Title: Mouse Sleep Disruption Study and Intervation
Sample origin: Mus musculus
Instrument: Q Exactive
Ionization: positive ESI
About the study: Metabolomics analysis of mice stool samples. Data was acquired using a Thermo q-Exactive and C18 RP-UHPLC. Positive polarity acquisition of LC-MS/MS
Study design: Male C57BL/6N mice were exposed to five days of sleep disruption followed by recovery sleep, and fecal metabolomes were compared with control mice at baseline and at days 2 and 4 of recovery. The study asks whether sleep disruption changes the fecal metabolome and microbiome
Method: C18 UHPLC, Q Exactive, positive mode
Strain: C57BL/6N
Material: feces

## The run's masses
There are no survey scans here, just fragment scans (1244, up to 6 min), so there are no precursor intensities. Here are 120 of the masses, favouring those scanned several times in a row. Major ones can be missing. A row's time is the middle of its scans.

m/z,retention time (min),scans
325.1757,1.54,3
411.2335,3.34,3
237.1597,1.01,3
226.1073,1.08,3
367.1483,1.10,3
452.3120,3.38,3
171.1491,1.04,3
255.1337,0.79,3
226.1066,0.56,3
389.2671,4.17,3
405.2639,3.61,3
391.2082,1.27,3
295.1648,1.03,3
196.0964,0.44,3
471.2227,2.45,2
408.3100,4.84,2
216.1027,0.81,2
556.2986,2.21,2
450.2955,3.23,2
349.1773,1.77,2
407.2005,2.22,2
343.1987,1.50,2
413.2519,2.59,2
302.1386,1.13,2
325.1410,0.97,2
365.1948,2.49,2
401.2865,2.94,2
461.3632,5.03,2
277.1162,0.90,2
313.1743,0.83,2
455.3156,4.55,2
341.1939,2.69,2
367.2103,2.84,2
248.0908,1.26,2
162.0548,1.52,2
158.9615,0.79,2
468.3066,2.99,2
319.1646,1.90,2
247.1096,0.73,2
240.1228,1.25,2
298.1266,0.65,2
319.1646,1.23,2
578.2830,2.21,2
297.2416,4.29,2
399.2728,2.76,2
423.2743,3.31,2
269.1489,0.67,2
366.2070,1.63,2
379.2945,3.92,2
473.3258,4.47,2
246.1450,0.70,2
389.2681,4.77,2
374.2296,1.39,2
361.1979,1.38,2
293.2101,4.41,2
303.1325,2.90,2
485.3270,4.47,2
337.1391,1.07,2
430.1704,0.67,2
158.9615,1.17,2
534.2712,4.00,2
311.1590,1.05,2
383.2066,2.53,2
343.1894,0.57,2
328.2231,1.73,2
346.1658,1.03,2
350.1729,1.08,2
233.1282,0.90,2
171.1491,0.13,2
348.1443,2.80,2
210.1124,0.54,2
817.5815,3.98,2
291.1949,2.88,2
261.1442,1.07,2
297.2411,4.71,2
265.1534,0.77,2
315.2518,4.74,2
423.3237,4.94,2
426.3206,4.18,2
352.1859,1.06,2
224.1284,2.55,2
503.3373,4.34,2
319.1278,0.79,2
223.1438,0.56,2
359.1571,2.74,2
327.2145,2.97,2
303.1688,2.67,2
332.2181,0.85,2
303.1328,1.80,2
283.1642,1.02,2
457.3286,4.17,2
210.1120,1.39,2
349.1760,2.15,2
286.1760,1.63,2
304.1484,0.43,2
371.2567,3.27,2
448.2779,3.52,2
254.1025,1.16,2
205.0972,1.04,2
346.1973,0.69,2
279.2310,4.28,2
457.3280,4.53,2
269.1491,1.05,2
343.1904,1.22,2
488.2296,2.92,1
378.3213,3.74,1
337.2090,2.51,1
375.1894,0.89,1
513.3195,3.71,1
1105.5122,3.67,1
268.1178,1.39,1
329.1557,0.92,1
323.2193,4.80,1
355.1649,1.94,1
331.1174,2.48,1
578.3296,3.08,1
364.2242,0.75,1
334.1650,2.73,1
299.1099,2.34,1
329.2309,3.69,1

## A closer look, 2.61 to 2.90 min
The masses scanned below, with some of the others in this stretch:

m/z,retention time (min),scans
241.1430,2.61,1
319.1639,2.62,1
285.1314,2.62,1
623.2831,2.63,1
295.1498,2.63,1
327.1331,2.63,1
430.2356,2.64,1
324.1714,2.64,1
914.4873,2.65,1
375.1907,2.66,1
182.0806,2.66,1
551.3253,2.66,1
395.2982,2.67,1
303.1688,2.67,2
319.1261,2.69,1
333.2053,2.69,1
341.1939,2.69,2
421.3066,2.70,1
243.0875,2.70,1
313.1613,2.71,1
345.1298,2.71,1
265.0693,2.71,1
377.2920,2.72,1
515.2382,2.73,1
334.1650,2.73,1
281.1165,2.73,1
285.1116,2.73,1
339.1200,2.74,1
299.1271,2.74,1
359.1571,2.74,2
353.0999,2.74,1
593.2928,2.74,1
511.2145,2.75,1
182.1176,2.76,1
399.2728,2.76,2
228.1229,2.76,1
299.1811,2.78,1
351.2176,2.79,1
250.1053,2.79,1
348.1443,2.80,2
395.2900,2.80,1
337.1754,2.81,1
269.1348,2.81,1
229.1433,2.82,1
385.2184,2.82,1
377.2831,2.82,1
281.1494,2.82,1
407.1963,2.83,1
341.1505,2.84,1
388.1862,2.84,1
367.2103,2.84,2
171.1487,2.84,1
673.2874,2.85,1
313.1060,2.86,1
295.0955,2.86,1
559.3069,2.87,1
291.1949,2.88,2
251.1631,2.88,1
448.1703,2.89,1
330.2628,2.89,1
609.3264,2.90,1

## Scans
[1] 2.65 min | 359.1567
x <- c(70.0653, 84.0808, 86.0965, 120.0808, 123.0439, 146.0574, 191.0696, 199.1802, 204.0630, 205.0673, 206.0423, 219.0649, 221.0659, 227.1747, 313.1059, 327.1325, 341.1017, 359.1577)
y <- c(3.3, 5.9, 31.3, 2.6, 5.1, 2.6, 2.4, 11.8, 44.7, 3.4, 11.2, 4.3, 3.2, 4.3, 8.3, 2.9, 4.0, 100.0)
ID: Ion C17H24N2NaO5+, likely [M+Na]+ of C17H24N2O5; structure open. Estimated probability 0.75.
Peaks:
- 359.1577: C17H24N2NaO5+ (precursor)
- 327.1325: C16H20N2NaO4+
- 313.1059: C16H18NaO5+
- 219.0649: C12H11O4+
- 206.0423: C8H9NNaO4+
- 204.0630: C9H11NNaO3+
- 191.0696: C11H11O3+
- 146.0574: C7H9NNaO+
- 123.0439: C7H7O2+
- 120.0808: C8H10N+
- 86.0965: C5H12N+
- 84.0808: C5H10N+
- 70.0653: C4H8N+

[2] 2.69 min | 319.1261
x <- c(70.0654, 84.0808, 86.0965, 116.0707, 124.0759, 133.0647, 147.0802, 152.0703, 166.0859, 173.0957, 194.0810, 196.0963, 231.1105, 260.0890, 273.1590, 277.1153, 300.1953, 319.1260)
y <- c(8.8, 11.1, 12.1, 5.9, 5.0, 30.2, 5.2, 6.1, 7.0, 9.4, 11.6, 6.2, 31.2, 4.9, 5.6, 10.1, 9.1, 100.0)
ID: Ion C14H20N2NaO5+, likely [M+Na]+ of C14H20N2O5; structure open. A better scan would help confirm this. Estimated probability 0.81.
Peaks:
- 319.1260: C14H20N2NaO5+ (precursor)
- 277.1153: C12H18N2NaO4+
- 260.0890: C12H15NNaO4+
- 231.1105: C11H16N2NaO2+
- 196.0963: C10H14NO3+
- 194.0810: C10H12NO3+
- 173.0957: C12H13O+
- 166.0859: C9H12NO2+
- 152.0703: C8H10NO2+
- 147.0802: C10H11O+
- 133.0647: C9H9O+
- 124.0759: C7H10NO+
- 116.0707: C5H10NO2+
- 86.0965: C5H12N+
- 84.0808: C5H10N+
- 70.0654: C4H8N+

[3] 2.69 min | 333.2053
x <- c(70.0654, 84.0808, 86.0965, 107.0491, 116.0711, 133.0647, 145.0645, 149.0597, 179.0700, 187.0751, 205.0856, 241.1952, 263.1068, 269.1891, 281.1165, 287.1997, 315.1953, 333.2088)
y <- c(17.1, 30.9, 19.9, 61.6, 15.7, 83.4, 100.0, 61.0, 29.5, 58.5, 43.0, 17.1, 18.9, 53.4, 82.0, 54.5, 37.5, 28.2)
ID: Neutral losses: H2O to 315.1953, CH2O2 to 287.1997, CH2O2 + H2O to 269.1891. Fragments with one fitting formula: 116.0711 C5H10NO2+, 86.0965 C5H12N+, 84.0808 C5H10N+, 70.0654 C4H8N+.

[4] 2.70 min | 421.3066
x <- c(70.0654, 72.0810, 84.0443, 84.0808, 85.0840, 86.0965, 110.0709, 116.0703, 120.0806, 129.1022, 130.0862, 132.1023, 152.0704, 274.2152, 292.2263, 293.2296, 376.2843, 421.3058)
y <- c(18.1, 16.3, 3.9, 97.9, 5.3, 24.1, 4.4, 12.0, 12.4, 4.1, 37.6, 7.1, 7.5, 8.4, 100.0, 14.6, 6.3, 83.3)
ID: Best ion formula, uncertain: C24H41N2O4+. A better scan would help confirm this. Estimated probability 0.70.
Peaks:
- 421.3058: C24H41N2O4+ (precursor)
- 376.2843: C23H38NO3+
- 292.2263: C18H30NO2+
- 274.2152: C18H28NO+
- 152.0704: C8H10NO2+
- 132.1023: C6H14NO2+
- 129.1022: C6H13N2O+
- 120.0806: C8H10N+
- 116.0703: C5H10NO2+
- 86.0965: C5H12N+
- 84.0808: C5H10N+
- 72.0810: C4H10N+
- 70.0654: C4H8N+

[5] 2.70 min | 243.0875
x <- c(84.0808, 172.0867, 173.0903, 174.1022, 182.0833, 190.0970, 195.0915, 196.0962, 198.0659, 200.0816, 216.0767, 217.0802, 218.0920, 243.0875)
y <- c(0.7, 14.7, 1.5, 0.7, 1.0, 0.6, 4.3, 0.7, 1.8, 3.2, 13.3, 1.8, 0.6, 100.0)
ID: [M+H]+ of lumichrome (C12H10N4O2); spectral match. Cc1cc2nc3[nH]c(=O)[nH]c(=O)c3nc2cc1C. Compound class: Organoheterocyclic compounds / Pteridines and derivatives.
Peaks:
- 243.0875: C12H11N4O2+ (precursor)
- 216.0767: C11H10N3O2+
- 200.0816: C11H10N3O+
- 198.0659: C11H8N3O+
- 172.0867: C10H10N3+

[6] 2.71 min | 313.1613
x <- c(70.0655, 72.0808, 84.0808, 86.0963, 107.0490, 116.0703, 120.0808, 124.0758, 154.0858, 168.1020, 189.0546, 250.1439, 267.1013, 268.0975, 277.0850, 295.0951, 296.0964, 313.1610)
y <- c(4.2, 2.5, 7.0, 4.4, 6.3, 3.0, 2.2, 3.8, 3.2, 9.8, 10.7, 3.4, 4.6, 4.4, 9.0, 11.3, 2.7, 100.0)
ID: Fragments with one fitting formula: 116.0703 C5H10NO2+, 86.0963 C5H12N+, 84.0808 C5H10N+, 72.0808 C4H10N+, 70.0655 C4H8N+.

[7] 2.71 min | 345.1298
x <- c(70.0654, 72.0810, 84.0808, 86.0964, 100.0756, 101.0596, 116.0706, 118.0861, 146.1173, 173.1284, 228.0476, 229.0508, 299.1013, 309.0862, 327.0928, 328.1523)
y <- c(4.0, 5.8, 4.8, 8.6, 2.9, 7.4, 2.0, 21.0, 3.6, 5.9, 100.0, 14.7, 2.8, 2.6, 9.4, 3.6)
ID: Fragments with one fitting formula: 118.0861 C5H12NO2+, 86.0964 C5H12N+, 72.0810 C4H10N+.

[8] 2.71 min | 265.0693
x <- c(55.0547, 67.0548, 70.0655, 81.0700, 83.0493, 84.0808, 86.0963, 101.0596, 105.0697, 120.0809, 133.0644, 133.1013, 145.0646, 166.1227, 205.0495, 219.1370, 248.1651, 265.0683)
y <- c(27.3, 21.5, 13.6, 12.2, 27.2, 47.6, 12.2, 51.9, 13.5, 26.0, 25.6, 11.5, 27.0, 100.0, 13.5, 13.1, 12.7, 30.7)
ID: Elutes with scan 5, and together they fit one molecule, C12H10N4O2, as [M+H]+ there and [M+Na]+ here. From this scan alone: Neutral losses: C2H4O2 to 205.0495. Fragments with one fitting formula: 105.0697 C8H9+, 86.0963 C5H12N+, 84.0808 C5H10N+, 81.0700 C6H9+, 70.0655 C4H8N+, 67.0548 C5H7+, 55.0547 C4H7+.

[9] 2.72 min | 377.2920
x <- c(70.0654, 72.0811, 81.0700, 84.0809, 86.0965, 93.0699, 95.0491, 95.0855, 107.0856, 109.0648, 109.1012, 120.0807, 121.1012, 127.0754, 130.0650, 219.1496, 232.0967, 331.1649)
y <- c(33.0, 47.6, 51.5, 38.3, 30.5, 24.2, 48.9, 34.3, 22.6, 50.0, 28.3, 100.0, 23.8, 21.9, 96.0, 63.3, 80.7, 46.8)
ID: Fragments with one fitting formula: 130.0650 C9H8N+, 121.1012 C9H13+, 120.0807 C8H10N+, 109.1012 C8H13+, 107.0856 C8H11+, 95.0855 C7H11+, 93.0699 C7H9+, 86.0965 C5H12N+, 84.0809 C5H10N+, 81.0700 C6H9+, 72.0811 C4H10N+, 70.0654 C4H8N+.

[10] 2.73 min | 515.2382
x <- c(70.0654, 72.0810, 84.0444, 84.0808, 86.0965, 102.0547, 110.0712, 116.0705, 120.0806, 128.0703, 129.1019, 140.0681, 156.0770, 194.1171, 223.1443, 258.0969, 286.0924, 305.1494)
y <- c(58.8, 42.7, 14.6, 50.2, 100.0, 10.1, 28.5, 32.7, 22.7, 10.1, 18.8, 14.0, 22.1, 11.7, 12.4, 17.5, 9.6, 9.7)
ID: Fragments with one fitting formula: 120.0806 C8H10N+, 116.0705 C5H10NO2+, 102.0547 C4H8NO2+, 86.0965 C5H12N+, 84.0808 C5H10N+, 84.0444 C4H6NO+, 72.0810 C4H10N+, 70.0654 C4H8N+.

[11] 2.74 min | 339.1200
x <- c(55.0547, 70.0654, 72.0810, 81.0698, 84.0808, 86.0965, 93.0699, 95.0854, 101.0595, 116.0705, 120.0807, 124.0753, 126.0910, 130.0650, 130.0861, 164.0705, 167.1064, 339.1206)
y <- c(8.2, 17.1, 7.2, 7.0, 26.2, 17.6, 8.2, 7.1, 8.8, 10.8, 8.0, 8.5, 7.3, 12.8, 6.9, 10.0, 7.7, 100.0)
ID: Fragments with one fitting formula: 130.0650 C9H8N+, 120.0807 C8H10N+, 116.0705 C5H10NO2+, 95.0854 C7H11+, 93.0699 C7H9+, 86.0965 C5H12N+, 84.0808 C5H10N+, 81.0698 C6H9+, 72.0810 C4H10N+, 70.0654 C4H8N+, 55.0547 C4H7+.

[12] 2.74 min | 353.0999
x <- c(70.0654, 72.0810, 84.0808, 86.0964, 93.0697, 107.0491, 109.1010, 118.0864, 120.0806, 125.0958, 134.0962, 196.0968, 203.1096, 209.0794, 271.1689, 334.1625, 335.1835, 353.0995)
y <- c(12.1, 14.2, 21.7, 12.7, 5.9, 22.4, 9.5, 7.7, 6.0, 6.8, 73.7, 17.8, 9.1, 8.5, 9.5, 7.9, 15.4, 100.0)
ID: Tentative formulas, best first: C12H21N2O8S+, score 0.13. Fragments with one fitting formula: 134.0962 C9H12N+, 120.0806 C8H10N+, 118.0864 C5H12NO2+, 109.1010 C8H13+, 93.0697 C7H9+, 86.0964 C5H12N+, 84.0808 C5H10N+, 72.0810 C4H10N+, 70.0654 C4H8N+.

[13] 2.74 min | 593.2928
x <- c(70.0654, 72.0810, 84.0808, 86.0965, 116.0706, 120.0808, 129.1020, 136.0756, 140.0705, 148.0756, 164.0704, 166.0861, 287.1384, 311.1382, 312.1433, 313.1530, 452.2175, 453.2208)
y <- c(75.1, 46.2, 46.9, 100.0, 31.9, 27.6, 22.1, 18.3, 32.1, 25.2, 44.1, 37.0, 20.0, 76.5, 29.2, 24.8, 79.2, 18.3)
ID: Ion C32H41N4O7+, likely [M+H]+ of C32H40N4O7; structure open. A better scan would help confirm this. Estimated probability 0.77.
Peaks:
- 452.2175: C25H30N3O5+
- 313.1530: C18H21N2O3+
- 311.1382: C18H19N2O3+
- 287.1384: C16H19N2O3+
- 166.0861: C9H12NO2+
- 164.0704: C9H10NO2+
- 148.0756: C9H10NO+
- 140.0705: C7H10NO2+
- 136.0756: C8H10NO+
- 129.1020: C6H13N2O+
- 120.0808: C8H10N+
- 116.0706: C5H10NO2+
- 86.0965: C5H12N+
- 84.0808: C5H10N+
- 72.0810: C4H10N+
- 70.0654: C4H8N+

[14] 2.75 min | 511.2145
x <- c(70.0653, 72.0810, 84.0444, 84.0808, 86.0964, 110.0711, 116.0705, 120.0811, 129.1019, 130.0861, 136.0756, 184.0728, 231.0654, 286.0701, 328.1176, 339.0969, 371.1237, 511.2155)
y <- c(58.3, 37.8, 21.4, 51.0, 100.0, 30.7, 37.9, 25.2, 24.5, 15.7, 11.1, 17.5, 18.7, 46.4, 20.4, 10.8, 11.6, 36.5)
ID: Fragments with one fitting formula: 120.0811 C8H10N+, 116.0705 C5H10NO2+, 86.0964 C5H12N+, 84.0808 C5H10N+, 84.0444 C4H6NO+, 72.0810 C4H10N+, 70.0653 C4H8N+.

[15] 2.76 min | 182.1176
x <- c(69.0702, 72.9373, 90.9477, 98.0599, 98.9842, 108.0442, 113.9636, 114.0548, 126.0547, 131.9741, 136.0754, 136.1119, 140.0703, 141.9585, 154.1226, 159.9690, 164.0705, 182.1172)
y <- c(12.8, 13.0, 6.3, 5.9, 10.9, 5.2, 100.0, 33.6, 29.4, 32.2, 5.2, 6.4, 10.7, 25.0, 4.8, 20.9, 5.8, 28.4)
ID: Best ion formula, uncertain: C10H16NO2+. A better scan would help confirm this. Much of the strong signal is not assigned to this ion.

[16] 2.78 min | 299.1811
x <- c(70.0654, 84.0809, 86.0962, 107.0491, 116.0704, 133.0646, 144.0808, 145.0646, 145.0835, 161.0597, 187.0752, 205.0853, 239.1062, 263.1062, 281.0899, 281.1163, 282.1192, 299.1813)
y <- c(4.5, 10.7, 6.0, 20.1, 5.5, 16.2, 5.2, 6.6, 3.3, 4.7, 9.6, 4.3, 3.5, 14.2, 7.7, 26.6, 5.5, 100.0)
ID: Fragments with one fitting formula: 86.0962 C5H12N+, 84.0809 C5H10N+, 70.0654 C4H8N+.

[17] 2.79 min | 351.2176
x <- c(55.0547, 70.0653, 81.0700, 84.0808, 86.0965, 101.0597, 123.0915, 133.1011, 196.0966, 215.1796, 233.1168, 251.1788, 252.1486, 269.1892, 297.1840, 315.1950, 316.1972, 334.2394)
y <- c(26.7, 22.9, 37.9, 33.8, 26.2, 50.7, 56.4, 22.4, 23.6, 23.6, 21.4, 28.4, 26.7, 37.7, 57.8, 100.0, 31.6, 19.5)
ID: Fragments with one fitting formula: 133.1011 C10H13+, 123.0915 C7H11N2+, 86.0965 C5H12N+, 84.0808 C5H10N+, 81.0700 C6H9+, 70.0653 C4H8N+, 55.0547 C4H7+.

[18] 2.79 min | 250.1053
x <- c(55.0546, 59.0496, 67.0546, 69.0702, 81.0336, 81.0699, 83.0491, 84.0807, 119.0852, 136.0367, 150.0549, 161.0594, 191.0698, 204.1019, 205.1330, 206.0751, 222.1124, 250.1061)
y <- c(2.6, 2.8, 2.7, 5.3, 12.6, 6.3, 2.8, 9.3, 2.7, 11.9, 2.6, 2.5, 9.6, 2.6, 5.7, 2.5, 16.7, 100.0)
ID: Ion C11H17NNaO4+, likely [M+Na]+ of C11H17NO4; structure open. Estimated probability 0.88. Likely class: Carboxylic acids and derivatives. Another ion of the same compound would help confirm this.
Peaks:
- 250.1061: C11H17NNaO4+ (precursor)
- 191.0698: C11H11O3+
- 161.0594: C10H9O2+
- 150.0549: C8H8NO2+
- 136.0367: C5H7NNaO2+
- 119.0852: C9H11+
- 84.0807: C5H10N+
- 83.0491: C5H7O+
- 81.0699: C6H9+
- 81.0336: C5H5O+
- 69.0702: C5H9+
- 67.0546: C5H7+
- 59.0496: C3H7O+
- 55.0546: C4H7+

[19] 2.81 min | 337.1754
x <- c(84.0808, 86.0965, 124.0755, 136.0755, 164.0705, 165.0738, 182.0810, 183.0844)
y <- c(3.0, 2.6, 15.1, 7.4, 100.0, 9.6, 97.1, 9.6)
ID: Comes out with scan 1, and the two masses fit one molecule, C17H24N2O5, as [M+Na]+ there and [M+H]+ here. The ion is then C17H25N2O5+.
Peaks:
- 182.0810: C9H12NO3+
- 164.0705: C9H10NO2+
- 136.0755: C8H10NO+
- 124.0755: C7H10NO+

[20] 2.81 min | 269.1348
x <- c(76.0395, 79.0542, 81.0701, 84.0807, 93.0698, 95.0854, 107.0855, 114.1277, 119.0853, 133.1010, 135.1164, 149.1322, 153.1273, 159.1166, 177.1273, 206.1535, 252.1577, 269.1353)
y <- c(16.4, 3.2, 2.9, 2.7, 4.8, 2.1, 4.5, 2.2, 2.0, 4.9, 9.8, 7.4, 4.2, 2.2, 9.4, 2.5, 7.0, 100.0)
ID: Fragments with one fitting formula: 159.1166 C12H15+, 133.1010 C10H13+, 119.0853 C9H11+, 107.0855 C8H11+, 95.0854 C7H11+, 93.0698 C7H9+, 81.0701 C6H9+, 79.0542 C6H7+, 76.0395 C2H6NO2+.

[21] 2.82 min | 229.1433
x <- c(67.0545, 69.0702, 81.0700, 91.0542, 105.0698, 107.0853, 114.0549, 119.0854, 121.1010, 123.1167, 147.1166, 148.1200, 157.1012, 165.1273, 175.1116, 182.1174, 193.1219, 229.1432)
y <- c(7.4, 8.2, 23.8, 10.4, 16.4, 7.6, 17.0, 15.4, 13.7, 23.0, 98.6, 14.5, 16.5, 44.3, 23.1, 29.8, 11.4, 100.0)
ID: Probably FA 12:2;O2, C12H20O4, as [M+H]+. Estimated probability 0.77.
Peaks:
- 229.1432: C12H21O4+ (precursor)
- 193.1219: C12H17O2+
- 175.1116: C12H15O+
- 165.1273: C11H17O+
- 157.1012: C12H13+
- 147.1166: C11H15+
- 123.1167: C9H15+
- 121.1010: C9H13+
- 119.0854: C9H11+
- 107.0853: C8H11+
- 105.0698: C8H9+
- 91.0542: C7H7+
- 81.0700: C6H9+
- 69.0702: C5H9+
- 67.0545: C5H7+

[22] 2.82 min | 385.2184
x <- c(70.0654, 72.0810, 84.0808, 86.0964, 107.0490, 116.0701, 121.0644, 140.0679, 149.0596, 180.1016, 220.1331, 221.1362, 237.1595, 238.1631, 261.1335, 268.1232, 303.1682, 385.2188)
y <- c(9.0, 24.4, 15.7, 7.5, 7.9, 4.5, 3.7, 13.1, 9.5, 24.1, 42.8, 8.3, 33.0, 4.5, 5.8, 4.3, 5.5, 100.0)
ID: Fragments with one fitting formula: 116.0701 C5H10NO2+, 86.0964 C5H12N+, 84.0808 C5H10N+, 72.0810 C4H10N+, 70.0654 C4H8N+.

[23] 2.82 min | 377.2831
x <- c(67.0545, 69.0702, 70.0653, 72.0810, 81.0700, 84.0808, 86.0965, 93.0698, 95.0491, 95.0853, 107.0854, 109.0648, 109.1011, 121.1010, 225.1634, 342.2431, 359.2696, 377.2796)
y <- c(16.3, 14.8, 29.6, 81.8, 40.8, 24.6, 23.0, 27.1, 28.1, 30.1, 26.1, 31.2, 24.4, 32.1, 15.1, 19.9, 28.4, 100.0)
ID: Tentative formulas, best first: C19H41N2O3S+, score 0.18. Fragments with one fitting formula: 121.1010 C9H13+, 109.1011 C8H13+, 107.0854 C8H11+, 95.0853 C7H11+, 93.0698 C7H9+, 86.0965 C5H12N+, 84.0808 C5H10N+, 81.0700 C6H9+, 72.0810 C4H10N+, 70.0653 C4H8N+, 69.0702 C5H9+, 67.0545 C5H7+.

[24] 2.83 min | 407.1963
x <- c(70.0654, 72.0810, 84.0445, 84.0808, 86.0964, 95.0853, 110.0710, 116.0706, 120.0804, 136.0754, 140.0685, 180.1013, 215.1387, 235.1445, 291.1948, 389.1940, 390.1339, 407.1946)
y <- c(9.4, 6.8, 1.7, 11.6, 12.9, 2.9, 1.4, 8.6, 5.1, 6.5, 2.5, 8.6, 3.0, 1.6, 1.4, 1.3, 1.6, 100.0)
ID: Tentative formulas, best first: C24H27N2O4+, score 0.42. Fragments with one fitting formula: 120.0804 C8H10N+, 116.0706 C5H10NO2+, 95.0853 C7H11+, 86.0964 C5H12N+, 84.0808 C5H10N+, 84.0445 C4H6NO+, 72.0810 C4H10N+, 70.0654 C4H8N+.

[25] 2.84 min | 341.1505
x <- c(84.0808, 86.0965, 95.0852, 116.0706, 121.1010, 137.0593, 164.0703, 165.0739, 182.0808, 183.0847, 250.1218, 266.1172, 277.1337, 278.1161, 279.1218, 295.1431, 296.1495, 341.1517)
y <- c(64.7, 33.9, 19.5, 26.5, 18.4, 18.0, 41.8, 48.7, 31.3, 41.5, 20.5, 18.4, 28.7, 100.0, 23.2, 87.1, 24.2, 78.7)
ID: Neutral losses: CH2O2 + H2O to 277.1337, C2H5NO2 to 266.1172. Fragments with one fitting formula: 121.1010 C9H13+, 116.0706 C5H10NO2+, 95.0852 C7H11+, 86.0965 C5H12N+, 84.0808 C5H10N+.

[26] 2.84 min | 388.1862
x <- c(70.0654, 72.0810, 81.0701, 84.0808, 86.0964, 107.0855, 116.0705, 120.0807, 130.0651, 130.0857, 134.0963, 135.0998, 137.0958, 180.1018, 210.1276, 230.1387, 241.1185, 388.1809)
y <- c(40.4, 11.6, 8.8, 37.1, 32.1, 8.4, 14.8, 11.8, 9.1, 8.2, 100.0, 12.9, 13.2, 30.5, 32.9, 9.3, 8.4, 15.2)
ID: Best ion formula, uncertain: C20H26N3O5+. Another ion of the same compound would help confirm this. Estimated probability 0.56.
Peaks:
- 241.1185: C11H17N2O4+
- 230.1387: C11H20NO4+
- 210.1276: C15H16N+
- 180.1018: C10H14NO2+
- 137.0958: C9H13O+
- 134.0963: C9H12N+
- 130.0651: C9H8N+
- 120.0807: C8H10N+
- 116.0705: C5H10NO2+
- 107.0855: C8H11+
- 86.0964: C5H12N+
- 84.0808: C5H10N+
- 81.0701: C6H9+
- 72.0810: C4H10N+
- 70.0654: C4H8N+

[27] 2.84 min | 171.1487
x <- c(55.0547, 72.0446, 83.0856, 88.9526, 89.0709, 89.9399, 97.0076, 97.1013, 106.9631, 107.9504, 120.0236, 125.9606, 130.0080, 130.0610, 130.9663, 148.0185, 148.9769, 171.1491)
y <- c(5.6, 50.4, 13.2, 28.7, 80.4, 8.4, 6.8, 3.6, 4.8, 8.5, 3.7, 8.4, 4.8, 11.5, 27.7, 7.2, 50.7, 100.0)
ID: [M+H]+ of C9H18N2O, probably 3-Cyclohexyl-1,1-dimethylurea, CN(C)C(=O)NC1CCCCC1.

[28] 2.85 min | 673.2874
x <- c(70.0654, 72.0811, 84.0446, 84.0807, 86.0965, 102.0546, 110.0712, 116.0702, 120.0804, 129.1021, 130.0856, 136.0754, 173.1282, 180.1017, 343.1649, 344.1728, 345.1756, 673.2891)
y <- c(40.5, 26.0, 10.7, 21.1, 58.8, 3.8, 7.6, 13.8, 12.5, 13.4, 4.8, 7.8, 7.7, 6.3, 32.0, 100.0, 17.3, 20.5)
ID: Best ion formula, uncertain: C34H42N4NaO9+. A better scan would help confirm this. Estimated probability 0.64.
Peaks:
- 673.2891: C34H42N4NaO9+ (precursor)
- 344.1728: C20H23N3NaO+
- 180.1017: C10H14NO2+
- 173.1282: C8H17N2O2+
- 136.0754: C8H10NO+
- 129.1021: C6H13N2O+
- 120.0804: C8H10N+
- 116.0702: C5H10NO2+
- 110.0712: C5H8N3+
- 86.0965: C5H12N+
- 84.0807: C5H10N+
- 84.0446: C4H6NO+
- 72.0811: C4H10N+
- 70.0654: C4H8N+

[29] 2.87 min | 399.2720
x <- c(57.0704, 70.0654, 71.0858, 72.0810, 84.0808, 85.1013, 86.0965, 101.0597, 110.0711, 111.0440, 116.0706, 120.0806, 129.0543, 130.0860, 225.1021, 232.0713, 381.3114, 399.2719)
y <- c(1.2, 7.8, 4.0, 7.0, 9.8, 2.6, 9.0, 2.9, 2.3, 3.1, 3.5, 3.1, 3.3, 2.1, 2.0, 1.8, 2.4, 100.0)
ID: Fragments with one fitting formula: 120.0806 C8H10N+, 116.0706 C5H10NO2+, 86.0965 C5H12N+, 85.1013 C6H13+, 84.0808 C5H10N+, 72.0810 C4H10N+, 71.0858 C5H11+, 70.0654 C4H8N+, 57.0704 C4H9+.

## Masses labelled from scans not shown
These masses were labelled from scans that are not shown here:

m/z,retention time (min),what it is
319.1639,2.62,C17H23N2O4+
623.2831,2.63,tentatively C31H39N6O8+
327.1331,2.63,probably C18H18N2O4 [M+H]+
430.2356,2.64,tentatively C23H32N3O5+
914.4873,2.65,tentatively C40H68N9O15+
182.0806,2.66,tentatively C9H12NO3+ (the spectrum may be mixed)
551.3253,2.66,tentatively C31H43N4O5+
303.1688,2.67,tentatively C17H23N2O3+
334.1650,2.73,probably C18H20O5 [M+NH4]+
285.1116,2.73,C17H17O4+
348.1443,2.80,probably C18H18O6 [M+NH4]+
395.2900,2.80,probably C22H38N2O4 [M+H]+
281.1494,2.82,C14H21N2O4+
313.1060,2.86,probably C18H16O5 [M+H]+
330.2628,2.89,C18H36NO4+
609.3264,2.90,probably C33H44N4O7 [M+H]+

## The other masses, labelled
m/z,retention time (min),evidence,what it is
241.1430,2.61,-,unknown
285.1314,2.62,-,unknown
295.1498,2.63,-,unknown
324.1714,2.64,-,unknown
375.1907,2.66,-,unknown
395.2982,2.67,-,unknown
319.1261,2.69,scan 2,probably C14H20N2O5 [M+Na]+
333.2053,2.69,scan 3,unknown
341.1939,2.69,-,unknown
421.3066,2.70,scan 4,tentatively C24H41N2O4+
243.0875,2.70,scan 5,"putatively lumichrome, C12H10N4O2 [M+H]+"
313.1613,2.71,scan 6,unknown
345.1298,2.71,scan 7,unknown
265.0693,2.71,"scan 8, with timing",probably [M+Na]+ of the molecule that gives 243.0875 (putatively lumichrome)
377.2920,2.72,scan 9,unknown
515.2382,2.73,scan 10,unknown
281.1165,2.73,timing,probably [M+H-2H2O]+ of the molecule that gives 334.1650 (C18H20O5)
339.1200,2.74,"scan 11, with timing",probably [M+Na]+ of the molecule that gives 334.1650 (C18H20O5)
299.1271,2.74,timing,probably [M+H-H2O]+ of the molecule that gives 334.1650 (C18H20O5)
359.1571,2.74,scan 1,probably C17H24N2O5 [M+Na]+
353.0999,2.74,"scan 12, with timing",probably [M+Na]+ of the molecule that gives 348.1443 (C18H18O6)
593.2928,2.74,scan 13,probably C32H40N4O7 [M+H]+
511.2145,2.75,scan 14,unknown
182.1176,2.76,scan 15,tentatively C10H16NO2+ (the spectrum may be mixed)
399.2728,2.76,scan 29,unknown
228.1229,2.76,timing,probably [M+H]+ of the molecule that gives 250.1053 (C11H17NO4)
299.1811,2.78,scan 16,unknown
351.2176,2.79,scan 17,unknown
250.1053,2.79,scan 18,probably C11H17NO4 [M+Na]+
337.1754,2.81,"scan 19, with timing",probably [M+H]+ of the molecule that gives 359.1571 (C17H24N2O5)
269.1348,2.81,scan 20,unknown
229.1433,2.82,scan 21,"likely FA 12:2;O2, C12H20O4 [M+H]+"
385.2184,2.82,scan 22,unknown
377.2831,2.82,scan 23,unknown
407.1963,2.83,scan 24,unknown
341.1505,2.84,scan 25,unknown
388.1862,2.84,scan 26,tentatively C20H26N3O5+
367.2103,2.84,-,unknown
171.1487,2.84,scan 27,"likely 3-Cyclohexyl-1,1-dimethylurea, C9H18N2O [M+H]+"
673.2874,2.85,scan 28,tentatively C34H42N4NaO9+
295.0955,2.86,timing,probably [M+H-H2O]+ of the molecule that gives 313.1060 (C18H16O5)
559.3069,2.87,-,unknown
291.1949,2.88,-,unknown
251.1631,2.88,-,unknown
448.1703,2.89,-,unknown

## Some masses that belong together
- At 2.70 min, 2 masses probably come from one molecule, putatively lumichrome (C12H10N4O2): 243.0875 [M+H]+ and 265.0693 [M+Na]+.
- At 2.73 min, 4 masses probably come from one molecule, C18H20O5: 334.1650 [M+NH4]+, 339.1200 [M+Na]+, 299.1271 [M+H-H2O]+ and 281.1165 [M+H-2H2O]+.
- At 2.74 min, 2 masses probably come from one molecule, C17H24N2O5: 359.1571 [M+Na]+ and 337.1754 [M+H]+.
- At 2.79 min, 2 masses probably come from one molecule, C11H17NO4: 250.1053 [M+Na]+ and 228.1229 [M+H]+.
- At 2.80 min, 2 masses probably come from one molecule, C18H18O6: 348.1443 [M+NH4]+ and 353.0999 [M+Na]+.
- At 2.86 min, 2 masses probably come from one molecule, C18H16O5: 313.1060 [M+H]+ and 295.0955 [M+H-H2O]+.